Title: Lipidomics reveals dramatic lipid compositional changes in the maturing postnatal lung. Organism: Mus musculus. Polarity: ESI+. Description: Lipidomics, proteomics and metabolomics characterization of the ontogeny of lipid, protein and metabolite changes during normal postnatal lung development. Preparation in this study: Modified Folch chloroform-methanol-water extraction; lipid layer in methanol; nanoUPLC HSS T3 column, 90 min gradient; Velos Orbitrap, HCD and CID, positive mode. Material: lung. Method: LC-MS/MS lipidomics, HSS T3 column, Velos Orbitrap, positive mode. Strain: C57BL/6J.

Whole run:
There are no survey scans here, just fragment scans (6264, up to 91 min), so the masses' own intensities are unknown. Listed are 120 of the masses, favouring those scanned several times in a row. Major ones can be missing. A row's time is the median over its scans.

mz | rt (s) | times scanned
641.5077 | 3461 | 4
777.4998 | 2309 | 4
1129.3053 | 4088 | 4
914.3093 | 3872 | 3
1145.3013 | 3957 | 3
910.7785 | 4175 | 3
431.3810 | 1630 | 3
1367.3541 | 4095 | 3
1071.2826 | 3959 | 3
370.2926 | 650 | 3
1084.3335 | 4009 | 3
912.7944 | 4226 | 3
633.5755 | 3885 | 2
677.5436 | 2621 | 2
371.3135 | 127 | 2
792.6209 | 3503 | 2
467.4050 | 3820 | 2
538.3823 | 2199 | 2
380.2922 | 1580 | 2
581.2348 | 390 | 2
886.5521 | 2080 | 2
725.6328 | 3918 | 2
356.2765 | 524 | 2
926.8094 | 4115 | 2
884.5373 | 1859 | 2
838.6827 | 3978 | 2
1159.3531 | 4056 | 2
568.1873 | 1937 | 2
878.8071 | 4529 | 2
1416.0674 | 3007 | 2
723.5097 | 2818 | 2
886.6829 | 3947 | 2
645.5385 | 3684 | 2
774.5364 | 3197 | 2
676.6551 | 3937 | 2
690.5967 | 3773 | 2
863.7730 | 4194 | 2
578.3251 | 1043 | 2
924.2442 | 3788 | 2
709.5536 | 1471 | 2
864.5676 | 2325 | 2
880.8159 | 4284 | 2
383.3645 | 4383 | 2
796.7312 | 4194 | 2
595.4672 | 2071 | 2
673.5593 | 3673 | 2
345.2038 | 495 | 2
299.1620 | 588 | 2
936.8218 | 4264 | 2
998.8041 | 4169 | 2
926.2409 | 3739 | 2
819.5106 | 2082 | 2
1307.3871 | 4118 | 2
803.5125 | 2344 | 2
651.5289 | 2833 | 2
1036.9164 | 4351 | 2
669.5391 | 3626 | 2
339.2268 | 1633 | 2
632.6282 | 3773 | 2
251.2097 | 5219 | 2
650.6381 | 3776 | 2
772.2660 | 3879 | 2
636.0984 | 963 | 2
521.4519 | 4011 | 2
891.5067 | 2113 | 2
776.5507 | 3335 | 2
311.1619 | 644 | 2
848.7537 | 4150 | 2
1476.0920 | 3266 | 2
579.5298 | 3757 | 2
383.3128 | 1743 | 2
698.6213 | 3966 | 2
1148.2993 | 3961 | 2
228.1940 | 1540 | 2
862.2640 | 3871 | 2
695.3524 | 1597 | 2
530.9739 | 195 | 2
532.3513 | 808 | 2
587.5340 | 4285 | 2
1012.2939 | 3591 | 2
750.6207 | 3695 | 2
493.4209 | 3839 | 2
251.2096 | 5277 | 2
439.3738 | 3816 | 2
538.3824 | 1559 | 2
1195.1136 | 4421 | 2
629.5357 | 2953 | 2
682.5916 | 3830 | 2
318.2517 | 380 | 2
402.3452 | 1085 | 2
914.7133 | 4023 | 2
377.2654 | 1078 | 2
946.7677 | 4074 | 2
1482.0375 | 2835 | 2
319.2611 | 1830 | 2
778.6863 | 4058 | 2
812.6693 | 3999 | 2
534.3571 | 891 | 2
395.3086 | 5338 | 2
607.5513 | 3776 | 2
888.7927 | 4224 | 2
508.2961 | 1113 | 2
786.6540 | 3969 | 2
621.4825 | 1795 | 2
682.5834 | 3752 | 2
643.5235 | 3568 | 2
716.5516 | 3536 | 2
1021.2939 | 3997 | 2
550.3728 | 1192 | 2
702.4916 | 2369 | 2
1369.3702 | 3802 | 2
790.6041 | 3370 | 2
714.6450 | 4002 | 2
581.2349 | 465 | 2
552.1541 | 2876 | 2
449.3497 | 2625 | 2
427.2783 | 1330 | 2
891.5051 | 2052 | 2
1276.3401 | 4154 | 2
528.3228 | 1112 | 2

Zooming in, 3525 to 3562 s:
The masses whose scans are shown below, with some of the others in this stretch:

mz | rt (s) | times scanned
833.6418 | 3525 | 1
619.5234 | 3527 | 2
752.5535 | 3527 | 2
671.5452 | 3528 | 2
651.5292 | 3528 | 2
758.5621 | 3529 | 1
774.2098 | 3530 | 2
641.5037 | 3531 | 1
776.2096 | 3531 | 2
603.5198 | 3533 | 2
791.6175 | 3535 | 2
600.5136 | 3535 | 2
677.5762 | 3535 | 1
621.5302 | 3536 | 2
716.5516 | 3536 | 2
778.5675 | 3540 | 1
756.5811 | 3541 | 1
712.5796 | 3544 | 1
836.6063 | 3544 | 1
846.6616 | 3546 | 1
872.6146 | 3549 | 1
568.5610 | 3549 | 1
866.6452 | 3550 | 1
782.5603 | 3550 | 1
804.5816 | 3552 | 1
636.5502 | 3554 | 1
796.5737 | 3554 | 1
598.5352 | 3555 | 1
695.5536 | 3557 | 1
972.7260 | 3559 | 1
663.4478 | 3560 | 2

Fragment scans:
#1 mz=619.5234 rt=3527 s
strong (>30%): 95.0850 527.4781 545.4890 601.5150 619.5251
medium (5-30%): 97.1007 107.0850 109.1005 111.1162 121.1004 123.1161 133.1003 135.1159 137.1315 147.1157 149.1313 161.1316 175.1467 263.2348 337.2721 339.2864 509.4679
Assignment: Likely formula C39H70O5 ([M+H]+, ion C39H71O5+). Estimated probability 0.85.
Peaks:
- 619.5251 C39H71O5+ (precursor)
- 601.5150 C39H69O4+
- 545.4890 C36H65O3+
- 527.4781 C36H63O2+
- 509.4679 C36H61O+
- 339.2864 C21H39O3+
- 337.2721 C21H37O3+
- 263.2348 C18H31O+
- 175.1467 C13H19+
- 161.1316 C12H17+
- 149.1313 C11H17+
- 147.1157 C11H15+
- 137.1315 C10H17+
- 135.1159 C10H15+
- 133.1003 C10H13+
- 123.1161 C9H15+
- 121.1004 C9H13+
- 111.1162 C8H15+
- 109.1005 C8H13+
- 107.0850 C8H11+
- 97.1007 C7H13+
- 95.0850 C7H11+

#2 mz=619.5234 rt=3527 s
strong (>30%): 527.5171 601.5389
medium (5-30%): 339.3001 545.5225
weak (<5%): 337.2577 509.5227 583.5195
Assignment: Reads as inorganic or metal-containing ion. Estimated probability 0.80.

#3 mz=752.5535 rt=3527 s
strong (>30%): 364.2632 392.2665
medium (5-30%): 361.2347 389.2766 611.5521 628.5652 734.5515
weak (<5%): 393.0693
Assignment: Best ion formula, uncertain: C43H79NO7P+. Estimated probability 0.65.
Peaks:
- 628.5652 C41H74NO3+
- 361.2347 C22H33O4+

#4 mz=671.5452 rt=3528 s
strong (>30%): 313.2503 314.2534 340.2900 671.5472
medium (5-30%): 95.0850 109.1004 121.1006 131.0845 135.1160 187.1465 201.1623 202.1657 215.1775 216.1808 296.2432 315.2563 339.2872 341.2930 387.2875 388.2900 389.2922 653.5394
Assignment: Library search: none. No confident formula. Small ions: 135.1160 C10H15+, 131.0845 C10H11+, 121.1006 C9H13+, 109.1004 C8H13+, 95.0850 C7H11+.

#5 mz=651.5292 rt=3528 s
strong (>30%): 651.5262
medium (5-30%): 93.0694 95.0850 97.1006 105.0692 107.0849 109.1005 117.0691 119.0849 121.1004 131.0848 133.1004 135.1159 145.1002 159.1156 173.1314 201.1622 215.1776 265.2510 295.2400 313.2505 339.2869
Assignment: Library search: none. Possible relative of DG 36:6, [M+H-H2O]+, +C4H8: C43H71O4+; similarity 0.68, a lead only. Tentative formulas, best first: C43H71O4+ 0.81. Top candidate: [M+H]+ of C43H70O4. Assuming C43H71O4+: fragments: 339.2869 C21H39O3+, 313.2505 C22H33O+, 295.2400 C22H31+, 265.2510 C18H33O+, 215.1776 C16H23+, 201.1622 C15H21+, 173.1314 C13H17+, 159.1156 C12H15+, 145.1002 C11H13+, 135.1159 C10H15+, 133.1004 C10H13+, 131.0848 C10H11+, 121.1004 C9H13+, 119.0849 C9H11+, 117.0691 C9H9+, 109.1005 C8H13+, 107.0849 C8H11+, 105.0692 C8H9+, 97.1006 C7H13+, 95.0850 C7H11+, 93.0694 C7H9+.

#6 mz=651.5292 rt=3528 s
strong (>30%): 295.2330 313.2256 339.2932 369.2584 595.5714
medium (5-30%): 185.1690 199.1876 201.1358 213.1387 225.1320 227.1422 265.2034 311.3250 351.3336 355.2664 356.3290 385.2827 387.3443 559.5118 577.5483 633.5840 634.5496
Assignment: Best ion formula, uncertain: C43H71O4+. This scan alone may not settle the call. Some main peaks are unassigned, so the spectrum may be mixed.

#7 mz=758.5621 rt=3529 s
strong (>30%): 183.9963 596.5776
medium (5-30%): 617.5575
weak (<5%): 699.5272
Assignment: Tentatively the lipid PC O-32:0;O (C40H82NO8P, [M+Na]+). Another ion of the same compound would help confirm this. Estimated probability 0.65.
Peaks:
- 617.5575 C37H78O4P+
- 183.9963 CH8NNaO6P+

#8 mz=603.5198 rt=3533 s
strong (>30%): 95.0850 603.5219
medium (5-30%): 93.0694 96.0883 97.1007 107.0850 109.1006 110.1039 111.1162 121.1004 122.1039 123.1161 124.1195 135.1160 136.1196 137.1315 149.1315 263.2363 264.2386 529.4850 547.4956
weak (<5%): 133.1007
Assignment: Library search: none. No confident formula. Small ions: 149.1315 C11H17+, 137.1315 C10H17+, 135.1160 C10H15+, 133.1007 C10H13+, 123.1161 C9H15+, 121.1004 C9H13+, 111.1162 C8H15+, 109.1006 C8H13+, 107.0850 C8H11+, 97.1007 C7H13+, 95.0850 C7H11+, 93.0694 C7H9+.

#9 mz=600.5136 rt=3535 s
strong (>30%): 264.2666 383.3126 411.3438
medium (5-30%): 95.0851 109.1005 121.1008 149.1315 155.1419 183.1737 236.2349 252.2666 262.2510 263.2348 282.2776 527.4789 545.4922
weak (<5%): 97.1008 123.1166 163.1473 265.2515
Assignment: The ion is C35H70NO6+. Estimated probability 1.00.
Peaks:
- 411.3438 C25H47O4+
- 383.3126 C23H43O4+
- 282.2776 C18H36NO+
- 265.2515 C18H33O+
- 264.2666 C18H34N+
- 263.2348 C18H31O+
- 262.2510 C18H32N+
- 252.2666 C17H34N+
- 236.2349 C16H30N+
- 183.1737 C12H23O+
- 163.1473 C12H19+
- 155.1419 C10H19O+
- 149.1315 C11H17+
- 123.1166 C9H15+
- 121.1008 C9H13+
- 109.1005 C8H13+
- 97.1008 C7H13+
- 95.0851 C7H11+

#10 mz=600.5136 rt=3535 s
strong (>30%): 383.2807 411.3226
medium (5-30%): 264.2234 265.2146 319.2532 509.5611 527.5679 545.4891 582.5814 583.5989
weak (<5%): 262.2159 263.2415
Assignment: The ion is C35H70NO6+. This scan alone may not settle the call. Some main peaks are unassigned, so the spectrum may be mixed.

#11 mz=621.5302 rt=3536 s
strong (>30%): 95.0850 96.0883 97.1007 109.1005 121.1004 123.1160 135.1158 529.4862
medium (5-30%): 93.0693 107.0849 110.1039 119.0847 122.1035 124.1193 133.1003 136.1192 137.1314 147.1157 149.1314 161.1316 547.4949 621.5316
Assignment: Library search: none. No confident formula. Small ions: 161.1316 C12H17+, 149.1314 C11H17+, 147.1157 C11H15+, 137.1314 C10H17+, 135.1158 C10H15+, 133.1003 C10H13+, 123.1160 C9H15+, 121.1004 C9H13+, 119.0847 C9H11+, 109.1005 C8H13+, 107.0849 C8H11+, 97.1007 C7H13+, 95.0850 C7H11+, 93.0693 C7H9+.

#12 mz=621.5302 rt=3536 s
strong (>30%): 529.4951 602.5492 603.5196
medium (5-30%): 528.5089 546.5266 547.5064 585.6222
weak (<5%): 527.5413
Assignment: Reads as inorganic or metal-containing ion. Estimated probability 0.65.

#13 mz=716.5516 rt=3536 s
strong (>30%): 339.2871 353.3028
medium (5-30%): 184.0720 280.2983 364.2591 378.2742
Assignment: Likely formula C40H78NO7P ([M+H]+, ion C40H79NO7P+). Estimated probability 1.00. Likely class: Glycerophospholipids.
Peaks:
- 378.2742 C19H41NO4P+
- 364.2591 C18H39NO4P+
- 353.3028 C22H41O3+
- 339.2871 C21H39O3+
- 280.2983 C19H38N+
- 184.0720 C5H15NO4P+

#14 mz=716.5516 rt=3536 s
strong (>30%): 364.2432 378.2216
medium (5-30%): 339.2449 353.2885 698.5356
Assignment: The ion is C40H79NO7P+. This scan alone may not settle the call.

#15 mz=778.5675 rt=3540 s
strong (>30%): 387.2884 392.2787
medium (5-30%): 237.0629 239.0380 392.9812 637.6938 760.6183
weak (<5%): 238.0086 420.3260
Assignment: Best ion formula, uncertain: C45H81NO7P+. Estimated probability 0.71.
Peaks:
- 392.2787 C23H38NO4+
- 387.2884 C25H39O3+
- 238.0086 C6H9NO7P+

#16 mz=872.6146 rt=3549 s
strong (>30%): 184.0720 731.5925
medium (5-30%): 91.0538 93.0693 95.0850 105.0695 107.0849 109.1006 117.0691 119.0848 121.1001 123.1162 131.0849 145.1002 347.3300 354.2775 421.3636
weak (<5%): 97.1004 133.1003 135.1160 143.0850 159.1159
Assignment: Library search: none. No confident formula. Small ions: 145.1002 C11H13+, 131.0849 C10H11+, 123.1162 C9H15+, 121.1001 C9H13+, 119.0848 C9H11+, 117.0691 C9H9+, 109.1006 C8H13+, 107.0849 C8H11+, 105.0695 C8H9+, 95.0850 C7H11+, 93.0693 C7H9+, 91.0538 C7H7+.

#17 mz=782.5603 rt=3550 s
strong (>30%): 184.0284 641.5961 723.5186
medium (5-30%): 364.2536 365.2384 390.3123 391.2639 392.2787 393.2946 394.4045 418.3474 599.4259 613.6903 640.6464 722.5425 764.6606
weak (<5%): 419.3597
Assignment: Best ion formula, uncertain: C42H82NNaO8P+. Estimated probability 0.58.
Candidates for C42H82NO8P [M+Na]+, with the chance of each:
- CCCC=CCCCCCCCC(=O)OCC(O)COP(=O)(O)OCCNC(=O)CCCCCCCCCCCCCCCCCCCCCCC 7%
- something else 93%
Peaks:
- 722.5425 C40H78NNaO6P+
- 641.5961 C40H82O3P+
- 393.2946 C22H42NaO4+

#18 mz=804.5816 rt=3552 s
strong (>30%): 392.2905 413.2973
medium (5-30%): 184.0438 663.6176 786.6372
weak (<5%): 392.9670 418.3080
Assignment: Best ion formula, uncertain: C47H83NO7P+. Estimated probability 0.74.
Peaks:
- 418.3080 C29H40NO+
- 392.2905 C20H43NO4P+

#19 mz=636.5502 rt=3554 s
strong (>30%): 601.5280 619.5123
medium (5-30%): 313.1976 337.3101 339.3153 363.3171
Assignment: Best ion formula, uncertain: C39H74NO5+.

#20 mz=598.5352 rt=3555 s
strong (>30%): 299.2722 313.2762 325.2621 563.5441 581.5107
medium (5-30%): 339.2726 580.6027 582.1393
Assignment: Best ion formula, uncertain: C36H72NO5+.

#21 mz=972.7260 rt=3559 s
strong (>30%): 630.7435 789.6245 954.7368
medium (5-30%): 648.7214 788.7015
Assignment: Best ion formula, uncertain: C54H102NO13+. This scan alone may not settle the call. Some main peaks are unassigned, so the spectrum may be mixed.

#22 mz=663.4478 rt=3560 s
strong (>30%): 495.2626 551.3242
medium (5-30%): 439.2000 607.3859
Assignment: C42H63O4P, seen as [M+H]+. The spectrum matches Tris(2,4-di-tert-butylphenyl)phosphate, P(=O)(Oc1ccc(C(C)(C)C)cc1C(C)(C)C)(Oc1ccc(C(C)(C)C)cc1C(C)(C)C)Oc1ccc(C(C)(C)C)cc1C(C)(C)C (MSI level 2). (Organic phosphoric acids and derivatives).
Peaks:
- 607.3859 C38H56O4P+
- 551.3242 C34H48O4P+
- 495.2626 C30H40O4P+
- 439.2000 C26H32O4P+

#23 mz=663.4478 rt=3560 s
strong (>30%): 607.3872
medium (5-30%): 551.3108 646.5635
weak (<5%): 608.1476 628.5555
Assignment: [M+H]+ of C42H63O4P, probably Tris(2,4-di-tert-butylphenyl)phosphate, CC(C)(C)c1ccc(OP(=O)(Oc2ccc(C(C)(C)C)cc2C(C)(C)C)Oc2ccc(C(C)(C)C)cc2C(C)(C)C)c(C(C)(C)C)c1. This scan alone may not settle the call. Estimated probability 0.74.
Candidates for C42H63O4P [M+H]+, with the chance of each:
- Tris(2,4-di-tert-butylphenyl)phosphate, CC(C)(C)c1ccc(OP(=O)(Oc2ccc(C(C)(C)C)cc2C(C)(C)C)Oc2ccc(C(C)(C)C)cc2C(C)(C)C)c(C(C)(C)C)c1 74%
- tris(3,5-ditert-butylphenyl) phosphate, CC(C)(C)c1cc(OP(=O)(Oc2cc(C(C)(C)C)cc(C(C)(C)C)c2)Oc2cc(C(C)(C)C)cc(C(C)(C)C)c2)cc(C(C)(C)C)c1 4%
- something else 22%
Peaks:
- 607.3872 C38H56O4P+

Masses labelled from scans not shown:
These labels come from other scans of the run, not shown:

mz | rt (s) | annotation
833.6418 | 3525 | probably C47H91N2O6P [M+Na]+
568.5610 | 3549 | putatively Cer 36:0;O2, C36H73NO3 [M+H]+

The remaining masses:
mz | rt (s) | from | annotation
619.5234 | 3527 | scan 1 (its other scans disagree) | probably C39H70O5 [M+H]+
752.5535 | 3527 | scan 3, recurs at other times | tentatively C43H79NO7P+ (perhaps background, or a peak's tail)
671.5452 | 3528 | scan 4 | unknown
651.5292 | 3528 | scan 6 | tentatively C43H71O4+ (the spectrum may be mixed)
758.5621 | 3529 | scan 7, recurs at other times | tentatively PC O-32:0;O, C40H82NO8P [M+Na]+ (perhaps background, or a peak's tail)
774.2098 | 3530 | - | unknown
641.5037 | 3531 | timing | probably [M+Na]+ of the molecule that gives 619.5234 (C39H70O5)
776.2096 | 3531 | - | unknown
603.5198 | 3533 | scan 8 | unknown
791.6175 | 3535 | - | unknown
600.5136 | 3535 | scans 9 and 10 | C35H70NO6+
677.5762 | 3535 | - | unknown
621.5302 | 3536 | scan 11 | unknown
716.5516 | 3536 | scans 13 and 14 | probably C40H78NO7P [M+H]+
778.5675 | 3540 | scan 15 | tentatively C45H81NO7P+
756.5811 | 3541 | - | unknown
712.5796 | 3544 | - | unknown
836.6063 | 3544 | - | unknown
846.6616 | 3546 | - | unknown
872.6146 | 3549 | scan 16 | unknown
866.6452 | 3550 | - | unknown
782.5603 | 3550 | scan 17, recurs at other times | tentatively C42H82NNaO8P+ (perhaps background, or a peak's tail)
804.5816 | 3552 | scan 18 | tentatively C47H83NO7P+
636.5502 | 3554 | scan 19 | tentatively C39H74NO5+
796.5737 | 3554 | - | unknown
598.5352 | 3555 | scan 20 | tentatively C36H72NO5+
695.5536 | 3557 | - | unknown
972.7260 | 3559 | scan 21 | tentatively C54H102NO13+ (the spectrum may be mixed)
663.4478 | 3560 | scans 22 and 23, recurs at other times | putatively Tris(2,4-di-tert-butylphenyl)phosphate, C42H63O4P [M+H]+, usually a lab contaminant (perhaps background, or a peak's tail)

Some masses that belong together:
- At 3527 s, 2 masses probably come from one molecule, C39H70O5: 619.5234 [M+H]+ and 641.5037 [M+Na]+.